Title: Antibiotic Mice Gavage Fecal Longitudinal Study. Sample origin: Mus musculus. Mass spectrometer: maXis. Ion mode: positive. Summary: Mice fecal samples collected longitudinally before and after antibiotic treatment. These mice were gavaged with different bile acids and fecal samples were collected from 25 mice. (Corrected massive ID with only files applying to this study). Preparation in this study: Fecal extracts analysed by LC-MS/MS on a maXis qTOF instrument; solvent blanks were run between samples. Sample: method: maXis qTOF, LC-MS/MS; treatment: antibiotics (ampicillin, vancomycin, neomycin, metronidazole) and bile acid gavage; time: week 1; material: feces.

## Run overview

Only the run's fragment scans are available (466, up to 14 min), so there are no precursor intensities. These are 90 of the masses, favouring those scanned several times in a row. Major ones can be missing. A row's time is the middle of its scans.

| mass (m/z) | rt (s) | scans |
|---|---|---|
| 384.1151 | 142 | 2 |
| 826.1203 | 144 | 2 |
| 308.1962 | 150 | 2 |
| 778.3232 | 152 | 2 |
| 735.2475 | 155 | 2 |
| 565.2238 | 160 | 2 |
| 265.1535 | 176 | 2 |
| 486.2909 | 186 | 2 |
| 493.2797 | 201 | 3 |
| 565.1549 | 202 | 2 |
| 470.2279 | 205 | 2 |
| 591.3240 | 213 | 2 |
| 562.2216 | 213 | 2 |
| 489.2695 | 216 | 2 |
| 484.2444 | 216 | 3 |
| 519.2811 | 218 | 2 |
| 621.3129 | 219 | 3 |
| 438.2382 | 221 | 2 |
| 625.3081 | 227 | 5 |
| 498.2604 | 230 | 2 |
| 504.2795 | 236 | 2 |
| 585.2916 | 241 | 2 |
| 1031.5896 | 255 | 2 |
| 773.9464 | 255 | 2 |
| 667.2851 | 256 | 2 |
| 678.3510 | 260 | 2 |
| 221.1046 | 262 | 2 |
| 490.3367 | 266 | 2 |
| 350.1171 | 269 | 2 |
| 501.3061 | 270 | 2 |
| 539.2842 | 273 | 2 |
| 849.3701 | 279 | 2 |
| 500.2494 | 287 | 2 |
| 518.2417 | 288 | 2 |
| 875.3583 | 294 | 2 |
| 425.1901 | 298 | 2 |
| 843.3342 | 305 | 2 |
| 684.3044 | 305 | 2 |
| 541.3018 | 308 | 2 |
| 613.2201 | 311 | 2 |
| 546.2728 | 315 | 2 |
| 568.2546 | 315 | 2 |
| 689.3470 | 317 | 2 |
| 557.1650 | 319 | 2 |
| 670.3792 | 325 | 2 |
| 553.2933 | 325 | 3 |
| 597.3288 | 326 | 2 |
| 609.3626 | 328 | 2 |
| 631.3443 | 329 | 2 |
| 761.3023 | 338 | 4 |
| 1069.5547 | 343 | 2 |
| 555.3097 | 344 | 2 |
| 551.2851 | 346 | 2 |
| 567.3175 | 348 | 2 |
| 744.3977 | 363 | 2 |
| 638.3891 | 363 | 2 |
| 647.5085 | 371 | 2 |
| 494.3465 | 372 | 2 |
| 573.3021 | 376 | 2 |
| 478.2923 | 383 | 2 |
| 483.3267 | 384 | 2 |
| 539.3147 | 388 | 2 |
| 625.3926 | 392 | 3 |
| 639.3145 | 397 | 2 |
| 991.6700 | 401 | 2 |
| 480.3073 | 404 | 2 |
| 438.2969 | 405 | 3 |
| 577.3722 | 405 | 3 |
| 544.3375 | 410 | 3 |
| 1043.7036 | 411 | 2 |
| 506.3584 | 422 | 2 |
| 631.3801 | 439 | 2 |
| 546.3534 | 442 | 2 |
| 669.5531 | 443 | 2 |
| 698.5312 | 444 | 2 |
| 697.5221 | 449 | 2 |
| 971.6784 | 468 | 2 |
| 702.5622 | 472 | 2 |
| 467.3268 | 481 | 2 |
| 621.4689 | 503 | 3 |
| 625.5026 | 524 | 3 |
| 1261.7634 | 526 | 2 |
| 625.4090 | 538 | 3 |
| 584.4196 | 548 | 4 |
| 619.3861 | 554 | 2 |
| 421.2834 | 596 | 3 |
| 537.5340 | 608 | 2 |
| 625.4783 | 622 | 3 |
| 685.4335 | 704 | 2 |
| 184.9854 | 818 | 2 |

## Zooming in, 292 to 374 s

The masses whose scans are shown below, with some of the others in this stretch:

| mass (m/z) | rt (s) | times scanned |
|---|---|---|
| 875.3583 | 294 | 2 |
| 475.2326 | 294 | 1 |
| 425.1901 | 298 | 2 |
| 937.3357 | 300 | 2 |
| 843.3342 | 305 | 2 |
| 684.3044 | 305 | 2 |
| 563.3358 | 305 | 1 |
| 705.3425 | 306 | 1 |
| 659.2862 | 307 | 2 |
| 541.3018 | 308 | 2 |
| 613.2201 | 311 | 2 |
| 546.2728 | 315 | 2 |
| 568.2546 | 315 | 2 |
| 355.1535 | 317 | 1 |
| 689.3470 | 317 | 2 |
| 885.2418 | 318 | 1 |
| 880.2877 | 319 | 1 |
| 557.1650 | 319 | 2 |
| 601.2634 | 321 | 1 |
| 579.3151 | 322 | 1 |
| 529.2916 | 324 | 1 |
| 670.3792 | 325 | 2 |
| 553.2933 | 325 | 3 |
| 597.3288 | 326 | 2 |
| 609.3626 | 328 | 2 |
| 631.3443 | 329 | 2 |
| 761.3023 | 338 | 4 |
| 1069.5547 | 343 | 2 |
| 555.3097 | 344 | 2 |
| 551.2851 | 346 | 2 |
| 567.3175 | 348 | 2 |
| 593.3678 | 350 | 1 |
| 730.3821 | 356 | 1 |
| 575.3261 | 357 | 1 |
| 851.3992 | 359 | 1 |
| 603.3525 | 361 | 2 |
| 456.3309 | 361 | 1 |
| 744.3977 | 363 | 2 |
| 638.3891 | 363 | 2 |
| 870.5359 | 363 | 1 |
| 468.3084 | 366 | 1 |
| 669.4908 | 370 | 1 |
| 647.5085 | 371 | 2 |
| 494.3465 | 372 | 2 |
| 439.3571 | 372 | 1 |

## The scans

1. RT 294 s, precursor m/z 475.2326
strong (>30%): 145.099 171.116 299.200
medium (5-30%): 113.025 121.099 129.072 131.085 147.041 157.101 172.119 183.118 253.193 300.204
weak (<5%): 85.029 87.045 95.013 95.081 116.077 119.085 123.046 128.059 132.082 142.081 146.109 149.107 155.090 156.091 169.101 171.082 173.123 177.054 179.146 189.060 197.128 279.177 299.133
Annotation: Precursor loses C6H8O6 to 299.200. Low-mass fragments fit 171.116 C13H15+, 157.101 C12H13+, 131.085 C10H11+. Formula: undetermined. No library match.

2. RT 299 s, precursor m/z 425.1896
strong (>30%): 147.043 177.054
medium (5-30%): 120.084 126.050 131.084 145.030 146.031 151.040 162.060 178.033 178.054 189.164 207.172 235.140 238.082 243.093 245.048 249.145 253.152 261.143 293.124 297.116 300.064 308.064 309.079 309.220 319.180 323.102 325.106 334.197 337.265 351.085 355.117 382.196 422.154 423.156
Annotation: Formula: undetermined. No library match.

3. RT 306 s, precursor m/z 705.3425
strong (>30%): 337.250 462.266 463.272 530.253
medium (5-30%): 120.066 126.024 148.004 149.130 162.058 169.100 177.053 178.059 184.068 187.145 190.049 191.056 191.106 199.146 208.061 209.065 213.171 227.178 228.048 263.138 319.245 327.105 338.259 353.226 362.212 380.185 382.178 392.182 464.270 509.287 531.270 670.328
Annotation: Low-mass fragments fit 169.100 C13H13+, 120.066 C4H10NO3+. Formula: undetermined. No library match.

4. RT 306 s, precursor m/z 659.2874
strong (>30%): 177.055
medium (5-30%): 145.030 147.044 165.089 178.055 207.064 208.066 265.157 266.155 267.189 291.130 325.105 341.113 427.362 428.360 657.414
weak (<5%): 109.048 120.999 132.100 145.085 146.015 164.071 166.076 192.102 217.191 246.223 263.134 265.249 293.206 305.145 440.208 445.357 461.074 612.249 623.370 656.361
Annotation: Ion formula probably C36H40FN4O7+. Confidence 0.52.
Peak formulas, by exact mass: 293.206 C13H29N2O5+; 267.189 C11H27N2O5+; 266.155 C15H21FNO2+; 265.157 C19H21O+; 217.191 C11H25N2O2+; 207.064 C11H11O4+; 177.055 C7H10FO4+; 145.085 C7H13O3+; 145.030 C6H6FO3+

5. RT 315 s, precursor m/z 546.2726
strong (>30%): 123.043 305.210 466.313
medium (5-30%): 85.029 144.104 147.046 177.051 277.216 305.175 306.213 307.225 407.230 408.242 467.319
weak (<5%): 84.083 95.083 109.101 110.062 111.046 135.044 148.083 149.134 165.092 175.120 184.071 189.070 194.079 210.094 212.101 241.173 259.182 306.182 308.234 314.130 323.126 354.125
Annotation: Ion C26H44NO9S+, likely [M+H]+ of C26H43NO9S; structure open. Confidence 0.90.
Peak formulas, by exact mass: 466.313 C26H44NO6+; 307.225 C19H31O3+; 305.210 C19H29O3+; 277.216 C18H29O2+; 147.046 C6H11O2S+; 135.044 C8H7O2+; 123.043 C7H7O2+; 109.101 C8H13+; 85.029 C4H5O2+
Chance of each structure for C26H43NO9S [M+H]+: C[N+](C)(C)CC(CC(=O)[O-])OC(=O)CCCCCCCCCCCCc1cc(O)cc(OS(=O)(=O)O)c1 (in silico): 22%; not listed: 78%

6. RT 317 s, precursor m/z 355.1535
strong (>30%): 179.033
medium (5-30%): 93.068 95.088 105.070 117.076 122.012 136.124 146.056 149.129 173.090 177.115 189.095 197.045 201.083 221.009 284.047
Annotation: Ion C21H23O5+, likely [M+H]+ of C21H22O5; structure open. Confidence 0.84.
Peak formulas, by exact mass: 179.033 C9H7O4+; 105.070 C8H9+
Chance of each structure for C21H22O5 [M+H]+: isoxanthohumol, COc1cc(O)c(CC=C(C)C)c2c1C(=O)CC(c1ccc(O)cc1)O2: 34%; Mundulea flavanone B, COc1cc(O)c2c(c1CC=C(C)C)OC(c1ccc(O)cc1)CC2=O: 3%; not listed: 63%

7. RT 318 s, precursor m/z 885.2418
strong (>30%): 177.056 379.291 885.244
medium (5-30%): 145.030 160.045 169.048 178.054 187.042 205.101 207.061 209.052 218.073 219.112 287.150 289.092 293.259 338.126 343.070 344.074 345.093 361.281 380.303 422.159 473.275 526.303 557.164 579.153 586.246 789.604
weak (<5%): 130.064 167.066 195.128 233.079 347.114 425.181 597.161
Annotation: Ion formula probably C40H46NaO21+. This scan alone may not settle the call.

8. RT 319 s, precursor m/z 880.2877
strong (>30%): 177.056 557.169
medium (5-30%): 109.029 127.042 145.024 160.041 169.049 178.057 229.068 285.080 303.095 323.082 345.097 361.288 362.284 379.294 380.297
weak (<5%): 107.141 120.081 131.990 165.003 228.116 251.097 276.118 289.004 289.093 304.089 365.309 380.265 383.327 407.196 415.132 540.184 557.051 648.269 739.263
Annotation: Composition C40H50NO21+; not identified further. Confidence 0.98. Likely class: Carboxylic acids and derivatives.
Peak formulas, by exact mass: 557.169 C21H33O17+; 540.184 C28H30NO10+; 415.132 C29H19O3+; 380.265 C18H38NO7+; 362.284 C26H36N+; 361.288 C27H37+; 345.097 C18H17O7+; 285.080 C9H17O10+; 229.068 C10H13O6+; 177.056 C13H7N+•; 169.049 C8H9O4+; 165.003 C4H5O7+

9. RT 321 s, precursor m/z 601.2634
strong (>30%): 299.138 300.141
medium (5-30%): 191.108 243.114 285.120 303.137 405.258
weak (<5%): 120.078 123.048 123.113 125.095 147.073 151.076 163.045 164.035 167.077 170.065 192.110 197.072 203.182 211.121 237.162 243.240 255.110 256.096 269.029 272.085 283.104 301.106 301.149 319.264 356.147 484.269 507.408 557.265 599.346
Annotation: Ion C33H37N4O7+, likely [M+H]+ of C33H36N4O7; structure open. This scan alone may not settle the call. Confidence 0.86.
Peak formulas, by exact mass: 405.258 C31H33+; 303.137 C21H19O2+; 299.138 C17H19N2O3+; 285.120 C13H19NO6+•

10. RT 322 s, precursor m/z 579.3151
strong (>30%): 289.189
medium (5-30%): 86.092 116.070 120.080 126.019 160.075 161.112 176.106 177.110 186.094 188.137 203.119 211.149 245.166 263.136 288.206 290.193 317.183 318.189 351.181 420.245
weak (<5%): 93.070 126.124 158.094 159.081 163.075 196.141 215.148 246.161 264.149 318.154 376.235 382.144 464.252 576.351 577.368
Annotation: Ion C32H43N4O6+, likely [M+H]+ of C32H42N4O6; structure open. Confidence 0.78.
Peak formulas, by exact mass: 464.252 C27H34N3O4+; 376.235 C24H30N3O+; 318.189 C15H28NO6+; 317.183 C18H25N2O3+; 289.189 C17H25N2O2+; 288.206 C17H26N3O+; 264.149 C17H18N3+; 176.106 C11H14NO+; 163.075 C10H11O2+; 160.075 C10H10NO+; 126.019 C5H4NO3+; 120.080 C8H10N+; 116.070 C5H10NO2+; 93.070 C7H9+

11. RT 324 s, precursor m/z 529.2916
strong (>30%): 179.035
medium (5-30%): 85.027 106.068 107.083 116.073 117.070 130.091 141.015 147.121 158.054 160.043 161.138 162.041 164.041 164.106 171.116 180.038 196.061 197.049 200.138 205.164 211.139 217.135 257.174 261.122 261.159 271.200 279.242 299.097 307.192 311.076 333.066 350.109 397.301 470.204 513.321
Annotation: Low-mass fragments fit 171.116 C13H15+, 161.138 C6H17N4O+, 117.070 C9H9+. Formula: undetermined. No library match.

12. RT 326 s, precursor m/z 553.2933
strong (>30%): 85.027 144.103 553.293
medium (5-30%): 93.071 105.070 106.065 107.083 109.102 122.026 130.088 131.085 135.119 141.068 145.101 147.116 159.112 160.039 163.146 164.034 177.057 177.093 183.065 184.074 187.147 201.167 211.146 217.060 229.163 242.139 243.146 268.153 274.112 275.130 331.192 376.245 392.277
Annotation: Low-mass fragments fit 147.116 C11H15+, 145.101 C11H13+, 131.085 C10H11+, 106.065 C7H8N+, 105.070 C8H9+, 85.027 C4H5O2+. Formula: undetermined. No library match.

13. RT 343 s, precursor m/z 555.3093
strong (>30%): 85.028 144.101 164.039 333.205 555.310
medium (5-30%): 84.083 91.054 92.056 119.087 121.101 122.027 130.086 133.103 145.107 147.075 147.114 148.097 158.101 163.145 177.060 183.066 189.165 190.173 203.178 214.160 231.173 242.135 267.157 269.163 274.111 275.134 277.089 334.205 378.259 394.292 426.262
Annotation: Low-mass fragments fit 148.097 C6H14NO3+, 147.075 C5H11N2O3+, 130.086 C6H12NO2+, 121.101 C9H13+, 91.054 C7H7+, 85.028 C4H5O2+. Commonly read as 91.054 (benzyl or tropylium), though other structures fit. Formula: undetermined. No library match.

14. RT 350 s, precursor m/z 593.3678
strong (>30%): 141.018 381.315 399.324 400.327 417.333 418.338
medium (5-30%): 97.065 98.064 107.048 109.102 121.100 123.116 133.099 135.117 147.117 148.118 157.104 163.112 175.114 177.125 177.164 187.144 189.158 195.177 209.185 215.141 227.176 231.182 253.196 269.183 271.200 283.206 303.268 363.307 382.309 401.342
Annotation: Ion C33H53O9+, likely [M+H]+ of C33H52O9; structure open. Confidence 0.94. Likely class: Steroids and steroid derivatives.
Peak formulas, by exact mass: 417.333 C27H45O3+; 401.342 C27H45O2+; 399.324 C27H43O2+; 381.315 C27H41O+; 363.307 C20H43O5+; 303.268 C21H35O+; 283.206 C20H27O+; 253.196 C19H25+; 215.141 C15H19O+; 163.112 C11H15O+; 147.117 C11H15+; 141.018 C6H5O4+; 135.117 C10H15+; 123.116 C9H15+; 121.100 C9H13+; 107.048 C7H7O+; 97.065 C6H9O+

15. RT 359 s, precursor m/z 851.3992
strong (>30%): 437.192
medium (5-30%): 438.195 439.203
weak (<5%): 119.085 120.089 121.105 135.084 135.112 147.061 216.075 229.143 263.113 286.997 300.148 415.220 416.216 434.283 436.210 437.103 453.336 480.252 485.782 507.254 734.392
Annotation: Ion formula probably C48H60NaO12+. This scan alone may not settle the call. Confidence 0.77.

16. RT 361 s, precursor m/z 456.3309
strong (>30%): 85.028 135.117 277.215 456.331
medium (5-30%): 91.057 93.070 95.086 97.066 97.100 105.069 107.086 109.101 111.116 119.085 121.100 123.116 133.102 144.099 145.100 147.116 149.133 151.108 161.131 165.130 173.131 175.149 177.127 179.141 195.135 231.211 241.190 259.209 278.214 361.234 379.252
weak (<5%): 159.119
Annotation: Ion formula probably C25H46NO6+. Confidence 0.80.
Peak formulas, by exact mass: 456.331 C25H46NO6+ (precursor); 361.234 C22H33O4+; 277.215 C18H29O2+; 177.127 C12H17O+; 173.131 C13H17+; 161.131 C12H17+; 147.116 C11H15+; 135.117 C10H15+; 133.102 C10H13+; 123.116 C9H15+; 121.100 C9H13+; 119.085 C9H11+; 111.116 C8H15+; 109.101 C8H13+; 107.086 C8H11+; 105.069 C8H9+; 97.100 C7H13+; 95.086 C7H11+; 93.070 C7H9+; 85.028 C4H5O2+

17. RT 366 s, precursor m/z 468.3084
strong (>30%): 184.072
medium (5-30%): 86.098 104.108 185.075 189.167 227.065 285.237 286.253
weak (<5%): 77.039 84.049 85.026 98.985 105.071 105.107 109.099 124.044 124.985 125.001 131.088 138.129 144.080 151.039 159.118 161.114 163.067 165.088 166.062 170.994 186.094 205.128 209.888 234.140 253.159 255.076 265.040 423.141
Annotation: lysophosphatidylcholine; LPC 14:0; C22H46NO7P; [M+H]+.
Peak formulas, by exact mass: 286.253 C20H32N+; 184.072 C5H15NO4P+; 166.062 C5H13NO3P+; 104.108 C5H14NO+; 77.039 C6H5+

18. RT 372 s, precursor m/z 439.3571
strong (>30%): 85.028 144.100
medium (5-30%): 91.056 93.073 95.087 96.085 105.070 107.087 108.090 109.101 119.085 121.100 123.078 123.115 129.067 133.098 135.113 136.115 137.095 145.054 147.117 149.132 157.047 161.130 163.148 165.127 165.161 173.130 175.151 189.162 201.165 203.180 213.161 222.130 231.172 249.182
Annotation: Composition C30H47O2+; not identified further. Confidence 0.98.
Peak formulas, by exact mass: 249.182 C16H25O2+; 231.172 C16H23O+; 189.162 C14H21+; 165.127 C11H17O+; 163.148 C12H19+; 149.132 C11H17+; 147.117 C11H15+; 137.095 C9H13O+; 121.100 C9H13+; 119.085 C9H11+; 109.101 C8H13+; 105.070 C8H9+; 85.028 C4H5O2+

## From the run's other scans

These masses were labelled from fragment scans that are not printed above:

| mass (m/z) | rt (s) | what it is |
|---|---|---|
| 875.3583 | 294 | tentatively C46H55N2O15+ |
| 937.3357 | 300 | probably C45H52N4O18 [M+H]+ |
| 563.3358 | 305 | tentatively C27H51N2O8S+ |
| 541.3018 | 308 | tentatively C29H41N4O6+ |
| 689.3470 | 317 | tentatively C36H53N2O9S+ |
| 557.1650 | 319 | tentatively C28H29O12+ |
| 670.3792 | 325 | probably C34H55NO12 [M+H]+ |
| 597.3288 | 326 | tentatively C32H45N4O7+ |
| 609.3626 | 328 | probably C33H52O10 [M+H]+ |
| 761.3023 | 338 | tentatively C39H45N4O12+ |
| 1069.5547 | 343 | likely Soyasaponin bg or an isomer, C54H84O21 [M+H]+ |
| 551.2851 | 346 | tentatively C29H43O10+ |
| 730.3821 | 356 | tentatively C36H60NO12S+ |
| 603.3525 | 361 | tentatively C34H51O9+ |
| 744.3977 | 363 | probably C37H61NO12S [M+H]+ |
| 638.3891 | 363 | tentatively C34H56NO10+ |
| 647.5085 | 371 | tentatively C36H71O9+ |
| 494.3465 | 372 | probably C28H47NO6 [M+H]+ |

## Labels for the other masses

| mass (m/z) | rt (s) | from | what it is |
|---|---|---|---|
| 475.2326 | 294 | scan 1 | unknown |
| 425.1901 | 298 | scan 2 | unknown |
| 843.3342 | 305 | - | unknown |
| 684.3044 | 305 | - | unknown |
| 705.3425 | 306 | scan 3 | unknown |
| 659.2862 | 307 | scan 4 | tentatively C36H40FN4O7+ |
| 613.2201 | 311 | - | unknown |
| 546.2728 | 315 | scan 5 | probably C26H43NO9S [M+H]+ |
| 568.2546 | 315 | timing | probably [M+Na]+ of the molecule that gives 546.2728 (C26H43NO9S) |
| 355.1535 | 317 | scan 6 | probably C21H22O5 [M+H]+ |
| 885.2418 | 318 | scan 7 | tentatively C40H46NaO21+ |
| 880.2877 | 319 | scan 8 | C40H50NO21+ |
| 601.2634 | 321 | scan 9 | probably C33H36N4O7 [M+H]+ |
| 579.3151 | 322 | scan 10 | probably C32H42N4O6 [M+H]+ |
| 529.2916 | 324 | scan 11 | unknown |
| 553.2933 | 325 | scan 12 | unknown |
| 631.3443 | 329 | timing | probably [M+Na]+ of the molecule that gives 609.3626 (C33H52O10) |
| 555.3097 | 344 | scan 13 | unknown |
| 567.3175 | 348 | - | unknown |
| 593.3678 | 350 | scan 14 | probably C33H52O9 [M+H]+ |
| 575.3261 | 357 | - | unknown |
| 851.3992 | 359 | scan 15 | tentatively C48H60NaO12+ |
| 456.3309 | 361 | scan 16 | tentatively C25H46NO6+ |
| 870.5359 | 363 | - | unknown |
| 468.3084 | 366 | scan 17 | LPC 14:0, C22H46NO7P [M+H]+ |
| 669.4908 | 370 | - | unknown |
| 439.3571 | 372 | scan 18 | C30H47O2+ |

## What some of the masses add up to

- At 315 s, 2 masses probably come from one molecule, C26H43NO9S: 546.2728 [M+H]+ and 568.2546 [M+Na]+.
- At 328 s, 2 masses probably come from one molecule, C33H52O10: 609.3626 [M+H]+ and 631.3443 [M+Na]+.